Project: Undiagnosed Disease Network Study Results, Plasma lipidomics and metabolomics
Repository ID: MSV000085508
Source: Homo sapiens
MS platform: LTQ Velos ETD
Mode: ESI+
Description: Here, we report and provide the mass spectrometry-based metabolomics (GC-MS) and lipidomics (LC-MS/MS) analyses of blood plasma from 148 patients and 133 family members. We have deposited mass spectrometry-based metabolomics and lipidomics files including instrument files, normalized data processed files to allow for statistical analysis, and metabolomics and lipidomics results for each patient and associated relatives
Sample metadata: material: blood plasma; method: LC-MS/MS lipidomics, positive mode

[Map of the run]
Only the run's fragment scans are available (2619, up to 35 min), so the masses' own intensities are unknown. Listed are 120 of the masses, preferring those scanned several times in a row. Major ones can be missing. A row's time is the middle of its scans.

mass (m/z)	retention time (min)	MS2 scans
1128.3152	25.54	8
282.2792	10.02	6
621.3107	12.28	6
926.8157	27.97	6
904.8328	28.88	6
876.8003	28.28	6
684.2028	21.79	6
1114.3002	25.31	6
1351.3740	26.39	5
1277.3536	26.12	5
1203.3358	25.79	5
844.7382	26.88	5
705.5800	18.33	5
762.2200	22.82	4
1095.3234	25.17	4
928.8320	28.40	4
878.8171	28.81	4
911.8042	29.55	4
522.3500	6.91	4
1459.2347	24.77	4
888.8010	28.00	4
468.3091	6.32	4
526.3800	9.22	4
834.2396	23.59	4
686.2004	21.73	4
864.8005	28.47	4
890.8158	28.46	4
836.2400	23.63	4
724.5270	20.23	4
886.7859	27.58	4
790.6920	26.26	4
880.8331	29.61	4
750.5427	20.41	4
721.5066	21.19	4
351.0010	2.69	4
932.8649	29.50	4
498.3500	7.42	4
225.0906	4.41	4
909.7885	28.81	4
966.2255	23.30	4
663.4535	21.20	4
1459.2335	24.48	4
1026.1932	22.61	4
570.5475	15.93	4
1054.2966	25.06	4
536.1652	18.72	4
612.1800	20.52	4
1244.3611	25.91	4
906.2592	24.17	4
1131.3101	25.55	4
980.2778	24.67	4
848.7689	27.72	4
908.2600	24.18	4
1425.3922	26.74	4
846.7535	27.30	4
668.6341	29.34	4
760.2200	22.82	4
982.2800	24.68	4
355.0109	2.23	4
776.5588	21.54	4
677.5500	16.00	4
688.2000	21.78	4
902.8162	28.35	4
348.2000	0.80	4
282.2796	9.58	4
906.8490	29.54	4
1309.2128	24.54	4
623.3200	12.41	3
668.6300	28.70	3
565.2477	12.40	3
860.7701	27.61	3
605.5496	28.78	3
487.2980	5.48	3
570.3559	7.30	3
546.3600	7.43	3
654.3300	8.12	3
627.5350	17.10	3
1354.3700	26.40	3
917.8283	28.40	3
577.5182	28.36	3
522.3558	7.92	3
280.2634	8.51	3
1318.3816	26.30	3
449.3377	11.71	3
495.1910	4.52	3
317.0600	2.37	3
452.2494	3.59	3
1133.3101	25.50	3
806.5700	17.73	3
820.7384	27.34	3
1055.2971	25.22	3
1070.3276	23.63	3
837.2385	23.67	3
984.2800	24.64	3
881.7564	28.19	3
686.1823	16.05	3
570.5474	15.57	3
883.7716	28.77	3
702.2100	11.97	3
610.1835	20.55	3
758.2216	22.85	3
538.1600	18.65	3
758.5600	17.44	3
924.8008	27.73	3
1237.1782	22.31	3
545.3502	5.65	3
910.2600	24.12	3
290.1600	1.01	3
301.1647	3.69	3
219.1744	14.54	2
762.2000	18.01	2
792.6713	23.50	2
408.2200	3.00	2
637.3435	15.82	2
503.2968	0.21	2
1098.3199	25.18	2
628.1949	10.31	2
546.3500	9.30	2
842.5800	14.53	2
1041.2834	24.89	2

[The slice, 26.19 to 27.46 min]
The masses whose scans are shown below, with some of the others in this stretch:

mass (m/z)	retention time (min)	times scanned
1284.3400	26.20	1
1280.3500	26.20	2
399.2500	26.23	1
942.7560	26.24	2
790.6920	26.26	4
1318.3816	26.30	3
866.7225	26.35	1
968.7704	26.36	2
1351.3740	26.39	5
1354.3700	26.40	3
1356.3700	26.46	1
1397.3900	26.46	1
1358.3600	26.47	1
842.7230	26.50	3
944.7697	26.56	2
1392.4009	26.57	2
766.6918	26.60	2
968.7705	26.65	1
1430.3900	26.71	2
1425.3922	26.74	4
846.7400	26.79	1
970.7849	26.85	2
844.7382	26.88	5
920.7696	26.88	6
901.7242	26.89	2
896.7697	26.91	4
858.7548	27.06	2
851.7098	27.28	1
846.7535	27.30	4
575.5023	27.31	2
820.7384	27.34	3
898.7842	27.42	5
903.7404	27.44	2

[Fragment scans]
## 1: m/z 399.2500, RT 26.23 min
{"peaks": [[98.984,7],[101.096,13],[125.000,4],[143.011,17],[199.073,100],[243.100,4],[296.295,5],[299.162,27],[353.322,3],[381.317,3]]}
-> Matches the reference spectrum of Tri(butoxyethyl)phosphate. Formula C18H39O7P, ion [M+H]+, structure CCCCOCCOP(=O)(OCCOCCCC)OCCOCCCC. A positional isomer or stereoisomer could give the same spectrum. Belongs to Organic acids and derivatives / Organic phosphoric acids and derivatives.
Peaks: m/z 98.984 H4O4P+ | m/z 101.096 C6H13O+ | m/z 125.000 C2H6O4P+ | m/z 143.011 C2H8O5P+ | m/z 199.073 C6H16O5P+ | m/z 243.100 C8H20O6P+ | m/z 299.162 C12H28O6P+

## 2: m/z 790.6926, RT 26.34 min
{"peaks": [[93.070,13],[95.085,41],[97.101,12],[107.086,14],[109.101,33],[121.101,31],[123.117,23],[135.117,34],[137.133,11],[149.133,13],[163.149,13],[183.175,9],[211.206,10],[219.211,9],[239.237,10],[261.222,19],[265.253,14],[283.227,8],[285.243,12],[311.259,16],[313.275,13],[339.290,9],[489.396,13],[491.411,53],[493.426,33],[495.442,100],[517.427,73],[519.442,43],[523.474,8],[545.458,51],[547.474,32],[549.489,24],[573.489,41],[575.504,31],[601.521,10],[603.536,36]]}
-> Level 3: TG 46:3 | C49H88O6 | [M+NH4]+.
Peaks: m/z 93.070 C7H9+ | m/z 95.085 C7H11+ | m/z 97.101 C7H13+ | m/z 107.086 C8H11+ | m/z 109.101 C8H13+ | m/z 121.101 C9H13+ | m/z 123.117 C9H15+ | m/z 135.117 C10H15+ | m/z 137.133 C10H17+ | m/z 149.133 C11H17+ | m/z 163.149 C12H19+ | m/z 183.175 C12H23O+ | m/z 211.206 C14H27O+ | m/z 219.211 C16H27+ | m/z 239.237 C16H31O+ | m/z 261.222 C18H29O+ | m/z 265.253 C18H33O+ | m/z 283.227 C17H31O3+ | m/z 285.243 C17H33O3+ | m/z 311.259 C19H35O3+ | m/z 313.275 C19H37O3+ | m/z 339.290 C21H39O3+ | m/z 489.396 C31H53O4+ | m/z 491.411 C31H55O4+ | m/z 493.426 C31H57O4+ | m/z 495.442 C31H59O4+ | m/z 517.427 C33H57O4+ | m/z 519.442 C33H59O4+ | m/z 523.474 C33H63O4+ | m/z 545.458 C35H61O4+ | m/z 547.474 C35H63O4+ | m/z 549.489 C35H65O4+ | m/z 573.489 C37H65O4+ | m/z 575.504 C37H67O4+ | m/z 601.521 C39H69O4+ | m/z 603.536 C39H71O4+

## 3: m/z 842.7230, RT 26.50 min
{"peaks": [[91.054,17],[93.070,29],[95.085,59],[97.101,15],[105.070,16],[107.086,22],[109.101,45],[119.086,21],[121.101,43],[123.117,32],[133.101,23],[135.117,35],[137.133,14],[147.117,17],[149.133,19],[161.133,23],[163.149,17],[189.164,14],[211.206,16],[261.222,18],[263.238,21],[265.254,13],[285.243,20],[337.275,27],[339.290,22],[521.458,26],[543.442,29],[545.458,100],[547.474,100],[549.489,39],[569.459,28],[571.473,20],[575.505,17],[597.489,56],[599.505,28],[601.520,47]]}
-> [M+NH4]+ of TG 50:5, C53H92O6 (rule-based lipid annotation).
Peaks: m/z 91.054 C7H7+ | m/z 93.070 C7H9+ | m/z 95.085 C7H11+ | m/z 97.101 C7H13+ | m/z 105.070 C8H9+ | m/z 107.086 C8H11+ | m/z 109.101 C8H13+ | m/z 119.086 C9H11+ | m/z 121.101 C9H13+ | m/z 123.117 C9H15+ | m/z 133.101 C10H13+ | m/z 135.117 C10H15+ | m/z 137.133 C10H17+ | m/z 147.117 C11H15+ | m/z 149.133 C11H17+ | m/z 161.133 C12H17+ | m/z 163.149 C12H19+ | m/z 189.164 C14H21+ | m/z 211.206 C14H27O+ | m/z 261.222 C18H29O+ | m/z 263.238 C18H31O+ | m/z 265.254 C18H33O+ | m/z 285.243 C17H33O3+ | m/z 337.275 C21H37O3+ | m/z 339.290 C21H39O3+ | m/z 521.458 C33H61O4+ | m/z 543.442 C35H59O4+ | m/z 545.458 C35H61O4+ | m/z 547.474 C35H63O4+ | m/z 549.489 C35H65O4+ | m/z 569.459 C37H61O4+ | m/z 571.473 C37H63O4+ | m/z 575.505 C37H67O4+ | m/z 597.489 C39H65O4+ | m/z 599.505 C39H67O4+ | m/z 601.520 C39H69O4+

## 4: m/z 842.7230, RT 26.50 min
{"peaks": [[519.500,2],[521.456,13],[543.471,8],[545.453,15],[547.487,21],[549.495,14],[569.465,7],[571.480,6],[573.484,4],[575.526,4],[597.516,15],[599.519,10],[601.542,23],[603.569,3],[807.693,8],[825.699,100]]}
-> C53H96NO6+; most likely C53H92O6 as [M+NH4]+. No structure assigned. Confidence 1.00. Class: Glycerolipids.
Peaks: m/z 521.456 C33H61O4+ | m/z 575.526 C34H71O6+ | m/z 601.542 C36H73O6+ | m/z 825.699 C53H93O6+ (NH3 lost)

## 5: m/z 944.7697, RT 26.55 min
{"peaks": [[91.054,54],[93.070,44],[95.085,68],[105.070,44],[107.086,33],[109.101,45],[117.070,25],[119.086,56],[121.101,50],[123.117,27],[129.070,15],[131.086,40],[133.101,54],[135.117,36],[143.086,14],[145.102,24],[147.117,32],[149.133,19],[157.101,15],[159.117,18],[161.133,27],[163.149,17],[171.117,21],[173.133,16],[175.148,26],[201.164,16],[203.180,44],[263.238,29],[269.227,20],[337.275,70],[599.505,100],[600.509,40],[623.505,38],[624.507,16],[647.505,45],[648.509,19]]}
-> Level 3: TG 58:10 | C61H98O6 | [M+NH4]+. Sum composition; the individual chains are not resolved.
Peaks: m/z 91.054 C7H7+ | m/z 93.070 C7H9+ | m/z 95.085 C7H11+ | m/z 105.070 C8H9+ | m/z 107.086 C8H11+ | m/z 109.101 C8H13+ | m/z 117.070 C9H9+ | m/z 119.086 C9H11+ | m/z 121.101 C9H13+ | m/z 123.117 C9H15+ | m/z 129.070 C10H9+ | m/z 131.086 C10H11+ | m/z 133.101 C10H13+ | m/z 135.117 C10H15+ | m/z 143.086 C11H11+ | m/z 145.102 C11H13+ | m/z 147.117 C11H15+ | m/z 149.133 C11H17+ | m/z 157.101 C12H13+ | m/z 159.117 C12H15+ | m/z 161.133 C12H17+ | m/z 163.149 C12H19+ | m/z 171.117 C13H15+ | m/z 173.133 C13H17+ | m/z 175.148 C13H19+ | m/z 201.164 C15H21+ | m/z 203.180 C15H23+ | m/z 263.238 C18H31O+ | m/z 269.227 C20H29+ | m/z 337.275 C21H37O3+ | m/z 599.505 C39H67O4+ | m/z 623.505 C41H67O4+ | m/z 647.505 C43H67O4+

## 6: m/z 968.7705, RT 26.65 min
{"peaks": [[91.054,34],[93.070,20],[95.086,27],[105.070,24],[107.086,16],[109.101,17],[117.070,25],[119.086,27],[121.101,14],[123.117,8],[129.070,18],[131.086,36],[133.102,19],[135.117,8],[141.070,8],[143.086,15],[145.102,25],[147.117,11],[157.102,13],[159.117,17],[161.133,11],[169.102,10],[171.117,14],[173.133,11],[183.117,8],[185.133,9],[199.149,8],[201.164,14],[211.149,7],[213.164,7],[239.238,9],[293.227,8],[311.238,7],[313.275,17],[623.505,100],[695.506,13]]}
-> triacylglycerol; TG 60:12; C63H98O6; [M+NH4]+.
Peaks: m/z 91.054 C7H7+ | m/z 93.070 C7H9+ | m/z 95.086 C7H11+ | m/z 105.070 C8H9+ | m/z 107.086 C8H11+ | m/z 109.101 C8H13+ | m/z 117.070 C9H9+ | m/z 119.086 C9H11+ | m/z 121.101 C9H13+ | m/z 123.117 C9H15+ | m/z 129.070 C10H9+ | m/z 131.086 C10H11+ | m/z 133.102 C10H13+ | m/z 135.117 C10H15+ | m/z 141.070 C11H9+ | m/z 143.086 C11H11+ | m/z 145.102 C11H13+ | m/z 147.117 C11H15+ | m/z 157.102 C12H13+ | m/z 159.117 C12H15+ | m/z 161.133 C12H17+ | m/z 169.102 C13H13+ | m/z 171.117 C13H15+ | m/z 173.133 C13H17+ | m/z 183.117 C14H15+ | m/z 185.133 C14H17+ | m/z 199.149 C15H19+ | m/z 201.164 C15H21+ | m/z 211.149 C16H19+ | m/z 213.164 C16H21+ | m/z 239.238 C16H31O+ | m/z 293.227 C22H29+ | m/z 311.238 C22H31O+ | m/z 313.275 C19H37O3+ | m/z 623.505 C41H67O4+ | m/z 695.506 C47H67O4+

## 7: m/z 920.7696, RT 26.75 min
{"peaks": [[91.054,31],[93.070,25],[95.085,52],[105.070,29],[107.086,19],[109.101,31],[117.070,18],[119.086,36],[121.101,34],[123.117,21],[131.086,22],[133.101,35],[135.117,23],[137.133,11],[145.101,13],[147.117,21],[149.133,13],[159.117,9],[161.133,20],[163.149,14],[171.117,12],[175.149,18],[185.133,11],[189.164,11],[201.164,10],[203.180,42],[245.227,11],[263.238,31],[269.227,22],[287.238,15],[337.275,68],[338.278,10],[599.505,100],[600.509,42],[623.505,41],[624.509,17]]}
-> Level 3: TG 56:8 | C59H98O6 | [M+NH4]+. Sum composition; the individual chains are not resolved.
Peaks: m/z 91.054 C7H7+ | m/z 93.070 C7H9+ | m/z 95.085 C7H11+ | m/z 105.070 C8H9+ | m/z 107.086 C8H11+ | m/z 109.101 C8H13+ | m/z 117.070 C9H9+ | m/z 119.086 C9H11+ | m/z 121.101 C9H13+ | m/z 123.117 C9H15+ | m/z 131.086 C10H11+ | m/z 133.101 C10H13+ | m/z 135.117 C10H15+ | m/z 137.133 C10H17+ | m/z 145.101 C11H13+ | m/z 147.117 C11H15+ | m/z 149.133 C11H17+ | m/z 159.117 C12H15+ | m/z 161.133 C12H17+ | m/z 163.149 C12H19+ | m/z 171.117 C13H15+ | m/z 175.149 C13H19+ | m/z 185.133 C14H17+ | m/z 189.164 C14H21+ | m/z 201.164 C15H21+ | m/z 203.180 C15H23+ | m/z 245.227 C18H29+ | m/z 263.238 C18H31O+ | m/z 269.227 C20H29+ | m/z 287.238 C20H31O+ | m/z 337.275 C21H37O3+ | m/z 599.505 C39H67O4+ | m/z 623.505 C41H67O4+

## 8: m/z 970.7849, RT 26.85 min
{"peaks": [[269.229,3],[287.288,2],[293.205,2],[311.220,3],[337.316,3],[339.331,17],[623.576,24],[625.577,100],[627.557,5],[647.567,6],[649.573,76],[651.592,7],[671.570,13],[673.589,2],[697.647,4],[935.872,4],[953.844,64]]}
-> Tentative composition C63H104NO6+.
Peaks: m/z 623.576 C43H75O2+ | m/z 625.577 C39H77O5+ | m/z 627.557 C38H75O6+ | m/z 649.573 C48H73+ | m/z 651.592 C41H79O5+

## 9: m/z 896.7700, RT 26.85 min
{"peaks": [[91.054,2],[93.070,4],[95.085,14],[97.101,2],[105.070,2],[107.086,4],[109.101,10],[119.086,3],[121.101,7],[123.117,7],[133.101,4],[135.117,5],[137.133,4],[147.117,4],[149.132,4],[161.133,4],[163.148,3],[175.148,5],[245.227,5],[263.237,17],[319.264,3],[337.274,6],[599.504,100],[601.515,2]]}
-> Lipid: TG 54:6 (C57H98O6, [M+NH4]+). Only the total of carbons and double bonds is known.
Peaks: m/z 93.070 C7H9+ | m/z 95.085 C7H11+ | m/z 109.101 C8H13+ | m/z 121.101 C9H13+ | m/z 123.117 C9H15+ | m/z 133.101 C10H13+ | m/z 135.117 C10H15+ | m/z 137.133 C10H17+ | m/z 149.132 C11H17+ | m/z 161.133 C12H17+ | m/z 175.148 C13H19+ | m/z 245.227 C18H29+ | m/z 263.237 C18H31O+ | m/z 337.274 C21H37O3+ | m/z 599.504 C39H67O4+

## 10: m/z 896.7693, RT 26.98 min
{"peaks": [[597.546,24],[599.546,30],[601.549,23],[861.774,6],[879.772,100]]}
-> Composition C57H102NO6+; not identified further. Confidence 0.94. Class: Glycerolipids.
Peaks: m/z 597.546 C37H73O5+ | m/z 879.772 C57H101NO5+•

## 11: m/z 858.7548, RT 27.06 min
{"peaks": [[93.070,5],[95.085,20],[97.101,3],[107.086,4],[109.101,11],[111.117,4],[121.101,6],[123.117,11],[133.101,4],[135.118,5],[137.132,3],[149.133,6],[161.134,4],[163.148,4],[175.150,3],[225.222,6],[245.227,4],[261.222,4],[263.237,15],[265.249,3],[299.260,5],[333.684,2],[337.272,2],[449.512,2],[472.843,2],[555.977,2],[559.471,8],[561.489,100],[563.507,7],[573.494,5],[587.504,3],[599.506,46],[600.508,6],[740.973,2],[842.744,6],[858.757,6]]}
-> Level 3: TG 51:4 | C54H96O6 | [M+NH4]+.
Peaks: m/z 93.070 C7H9+ | m/z 95.085 C7H11+ | m/z 107.086 C8H11+ | m/z 109.101 C8H13+ | m/z 121.101 C9H13+ | m/z 123.117 C9H15+ | m/z 133.101 C10H13+ | m/z 135.118 C10H15+ | m/z 149.133 C11H17+ | m/z 225.222 C15H29O+ | m/z 261.222 C18H29O+ | m/z 263.237 C18H31O+ | m/z 299.260 C18H35O3+ | m/z 559.471 C36H63O4+ | m/z 561.489 C36H65O4+ | m/z 599.506 C39H67O4+ | m/z 858.757 C54H100NO6+ (precursor)

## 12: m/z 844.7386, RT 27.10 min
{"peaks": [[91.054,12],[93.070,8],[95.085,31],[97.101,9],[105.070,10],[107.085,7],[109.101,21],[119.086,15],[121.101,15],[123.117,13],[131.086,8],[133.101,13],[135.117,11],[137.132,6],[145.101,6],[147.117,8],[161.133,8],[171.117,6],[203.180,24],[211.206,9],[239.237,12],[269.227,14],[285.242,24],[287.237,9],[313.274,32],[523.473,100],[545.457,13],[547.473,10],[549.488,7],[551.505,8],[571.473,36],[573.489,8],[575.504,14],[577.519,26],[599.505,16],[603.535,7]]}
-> Lipid: TG 50:4 (C53H94O6, [M+NH4]+).
Peaks: m/z 91.054 C7H7+ | m/z 93.070 C7H9+ | m/z 95.085 C7H11+ | m/z 97.101 C7H13+ | m/z 105.070 C8H9+ | m/z 107.085 C8H11+ | m/z 109.101 C8H13+ | m/z 119.086 C9H11+ | m/z 121.101 C9H13+ | m/z 123.117 C9H15+ | m/z 131.086 C10H11+ | m/z 133.101 C10H13+ | m/z 135.117 C10H15+ | m/z 137.132 C10H17+ | m/z 145.101 C11H13+ | m/z 147.117 C11H15+ | m/z 161.133 C12H17+ | m/z 171.117 C13H15+ | m/z 203.180 C15H23+ | m/z 211.206 C14H27O+ | m/z 239.237 C16H31O+ | m/z 269.227 C20H29+ | m/z 285.242 C17H33O3+ | m/z 287.237 C20H31O+ | m/z 313.274 C19H37O3+ | m/z 523.473 C33H63O4+ | m/z 545.457 C35H61O4+ | m/z 547.473 C35H63O4+ | m/z 549.488 C35H65O4+ | m/z 551.505 C35H67O4+ | m/z 571.473 C37H63O4+ | m/z 573.489 C37H65O4+ | m/z 575.504 C37H67O4+ | m/z 577.519 C37H69O4+ | m/z 599.505 C39H67O4+ | m/z 603.535 C39H71O4+

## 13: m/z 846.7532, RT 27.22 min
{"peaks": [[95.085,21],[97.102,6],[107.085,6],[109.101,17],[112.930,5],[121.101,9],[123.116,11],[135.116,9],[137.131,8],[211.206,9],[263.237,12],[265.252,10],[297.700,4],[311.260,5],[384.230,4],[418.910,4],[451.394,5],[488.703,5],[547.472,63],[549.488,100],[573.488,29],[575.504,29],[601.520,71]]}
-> triacylglycerol; TG 50:3; C53H96O6; [M+NH4]+.
Peaks: m/z 95.085 C7H11+ | m/z 97.102 C7H13+ | m/z 107.085 C8H11+ | m/z 109.101 C8H13+ | m/z 121.101 C9H13+ | m/z 123.116 C9H15+ | m/z 135.116 C10H15+ | m/z 211.206 C14H27O+ | m/z 263.237 C18H31O+ | m/z 265.252 C18H33O+ | m/z 451.394 C32H51O+ | m/z 547.472 C35H63O4+ | m/z 549.488 C35H65O4+ | m/z 573.488 C37H65O4+ | m/z 575.504 C37H67O4+ | m/z 601.520 C39H69O4+

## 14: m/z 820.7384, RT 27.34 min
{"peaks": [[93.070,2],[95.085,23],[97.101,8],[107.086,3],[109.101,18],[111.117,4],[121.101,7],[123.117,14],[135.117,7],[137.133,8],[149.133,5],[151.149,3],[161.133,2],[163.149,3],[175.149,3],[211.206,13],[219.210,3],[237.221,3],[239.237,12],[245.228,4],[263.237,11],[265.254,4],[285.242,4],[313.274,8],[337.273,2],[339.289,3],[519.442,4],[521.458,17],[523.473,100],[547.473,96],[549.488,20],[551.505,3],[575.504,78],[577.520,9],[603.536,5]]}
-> [M+NH4]+ of TG 48:2, C51H94O6 (rule-based lipid annotation).
Peaks: m/z 95.085 C7H11+ | m/z 97.101 C7H13+ | m/z 109.101 C8H13+ | m/z 111.117 C8H15+ | m/z 121.101 C9H13+ | m/z 123.117 C9H15+ | m/z 135.117 C10H15+ | m/z 137.133 C10H17+ | m/z 149.133 C11H17+ | m/z 211.206 C14H27O+ | m/z 239.237 C16H31O+ | m/z 245.228 C18H29+ | m/z 263.237 C18H31O+ | m/z 285.242 C17H33O3+ | m/z 313.274 C19H37O3+ | m/z 521.458 C33H61O4+ | m/z 523.473 C33H63O4+ | m/z 547.473 C35H63O4+ | m/z 549.488 C35H65O4+ | m/z 575.504 C37H67O4+ | m/z 577.520 C37H69O4+ | m/z 603.536 C39H71O4+

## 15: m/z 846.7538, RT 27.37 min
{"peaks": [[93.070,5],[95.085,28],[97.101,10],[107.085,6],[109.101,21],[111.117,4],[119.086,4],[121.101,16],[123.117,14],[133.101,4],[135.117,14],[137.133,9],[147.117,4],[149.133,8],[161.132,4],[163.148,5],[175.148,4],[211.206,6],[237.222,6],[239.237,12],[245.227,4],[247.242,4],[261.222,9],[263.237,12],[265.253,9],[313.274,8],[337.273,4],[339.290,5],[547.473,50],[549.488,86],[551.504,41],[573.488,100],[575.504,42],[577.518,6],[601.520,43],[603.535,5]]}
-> triacylglycerol; TG 50:3; C53H96O6; [M+NH4]+.
Peaks: m/z 93.070 C7H9+ | m/z 95.085 C7H11+ | m/z 97.101 C7H13+ | m/z 107.085 C8H11+ | m/z 109.101 C8H13+ | m/z 111.117 C8H15+ | m/z 121.101 C9H13+ | m/z 123.117 C9H15+ | m/z 133.101 C10H13+ | m/z 135.117 C10H15+ | m/z 137.133 C10H17+ | m/z 149.133 C11H17+ | m/z 161.132 C12H17+ | m/z 163.148 C12H19+ | m/z 211.206 C14H27O+ | m/z 237.222 C16H29O+ | m/z 239.237 C16H31O+ | m/z 261.222 C18H29O+ | m/z 263.237 C18H31O+ | m/z 265.253 C18H33O+ | m/z 313.274 C19H37O3+ | m/z 339.290 C21H39O3+ | m/z 547.473 C35H63O4+ | m/z 549.488 C35H65O4+ | m/z 551.504 C35H67O4+ | m/z 573.488 C37H65O4+ | m/z 575.504 C37H67O4+ | m/z 577.518 C37H69O4+ | m/z 601.520 C39H69O4+ | m/z 603.535 C39H71O4+

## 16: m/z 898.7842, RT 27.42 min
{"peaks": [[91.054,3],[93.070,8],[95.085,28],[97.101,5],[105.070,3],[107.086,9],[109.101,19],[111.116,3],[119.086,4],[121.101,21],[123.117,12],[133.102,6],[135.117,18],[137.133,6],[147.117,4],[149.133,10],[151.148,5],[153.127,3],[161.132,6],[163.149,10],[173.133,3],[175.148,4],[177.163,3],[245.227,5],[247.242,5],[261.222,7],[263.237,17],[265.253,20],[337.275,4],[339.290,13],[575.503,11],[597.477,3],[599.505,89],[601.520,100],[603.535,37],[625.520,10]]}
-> Lipid: TG 54:5 (C57H100O6, [M+NH4]+).
Peaks: m/z 93.070 C7H9+ | m/z 95.085 C7H11+ | m/z 97.101 C7H13+ | m/z 107.086 C8H11+ | m/z 109.101 C8H13+ | m/z 121.101 C9H13+ | m/z 123.117 C9H15+ | m/z 133.102 C10H13+ | m/z 135.117 C10H15+ | m/z 137.133 C10H17+ | m/z 149.133 C11H17+ | m/z 151.148 C11H19+ | m/z 161.132 C12H17+ | m/z 163.149 C12H19+ | m/z 245.227 C18H29+ | m/z 247.242 C18H31+ | m/z 261.222 C18H29O+ | m/z 263.237 C18H31O+ | m/z 265.253 C18H33O+ | m/z 339.290 C21H39O3+ | m/z 575.503 C37H67O4+ | m/z 599.505 C39H67O4+ | m/z 601.520 C39H69O4+ | m/z 603.535 C39H71O4+ | m/z 625.520 C41H69O4+

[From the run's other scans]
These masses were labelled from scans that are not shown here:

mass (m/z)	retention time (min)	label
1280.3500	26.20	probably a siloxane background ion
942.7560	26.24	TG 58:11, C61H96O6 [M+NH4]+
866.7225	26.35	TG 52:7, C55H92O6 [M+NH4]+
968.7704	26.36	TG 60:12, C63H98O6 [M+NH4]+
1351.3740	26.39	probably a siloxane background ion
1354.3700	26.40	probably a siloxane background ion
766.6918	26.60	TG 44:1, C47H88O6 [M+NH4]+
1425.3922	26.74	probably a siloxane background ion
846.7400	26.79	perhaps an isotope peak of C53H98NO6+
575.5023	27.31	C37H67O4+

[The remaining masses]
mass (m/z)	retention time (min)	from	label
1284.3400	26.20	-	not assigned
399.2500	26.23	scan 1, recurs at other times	putatively Tri(butoxyethyl)phosphate, C18H39O7P [M+H]+, usually a lab contaminant (perhaps background, or a peak's tail)
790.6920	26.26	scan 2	TG 46:3, C49H88O6 [M+NH4]+
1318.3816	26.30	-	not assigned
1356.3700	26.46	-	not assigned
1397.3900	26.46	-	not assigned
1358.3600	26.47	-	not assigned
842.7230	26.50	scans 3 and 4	TG 50:5, C53H92O6 [M+NH4]+
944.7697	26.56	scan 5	TG 58:10, C61H98O6 [M+NH4]+
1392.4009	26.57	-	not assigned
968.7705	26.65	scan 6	TG 60:12, C63H98O6 [M+NH4]+
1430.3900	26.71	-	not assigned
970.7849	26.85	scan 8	tentatively C63H104NO6+
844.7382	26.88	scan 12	TG 50:4, C53H94O6 [M+NH4]+
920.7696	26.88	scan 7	TG 56:8, C59H98O6 [M+NH4]+
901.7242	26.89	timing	probably [M+Na]+ of the molecule that gives 896.7697 (TG 54:6)
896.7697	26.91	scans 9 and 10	TG 54:6, C57H98O6 [M+NH4]+
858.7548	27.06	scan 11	TG 51:4, C54H96O6 [M+NH4]+
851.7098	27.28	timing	probably [M+Na]+ of the molecule that gives 846.7535 (TG 50:3)
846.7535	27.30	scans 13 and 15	TG 50:3, C53H96O6 [M+NH4]+
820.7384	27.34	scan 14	TG 48:2, C51H94O6 [M+NH4]+
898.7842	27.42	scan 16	TG 54:5, C57H100O6 [M+NH4]+
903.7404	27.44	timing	probably [M+Na]+ of the molecule that gives 898.7842 (TG 54:5)

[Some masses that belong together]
- At 26.91 min, 2 masses probably come from one molecule, TG 54:6 (C57H98O6): 896.7697 [M+NH4]+ and 901.7242 [M+Na]+.
- At 27.30 min, 2 masses probably come from one molecule, TG 50:3 (C53H96O6): 846.7535 [M+NH4]+ and 851.7098 [M+Na]+.
- At 27.42 min, 2 masses probably come from one molecule, TG 54:5 (C57H100O6): 898.7842 [M+NH4]+ and 903.7404 [M+Na]+.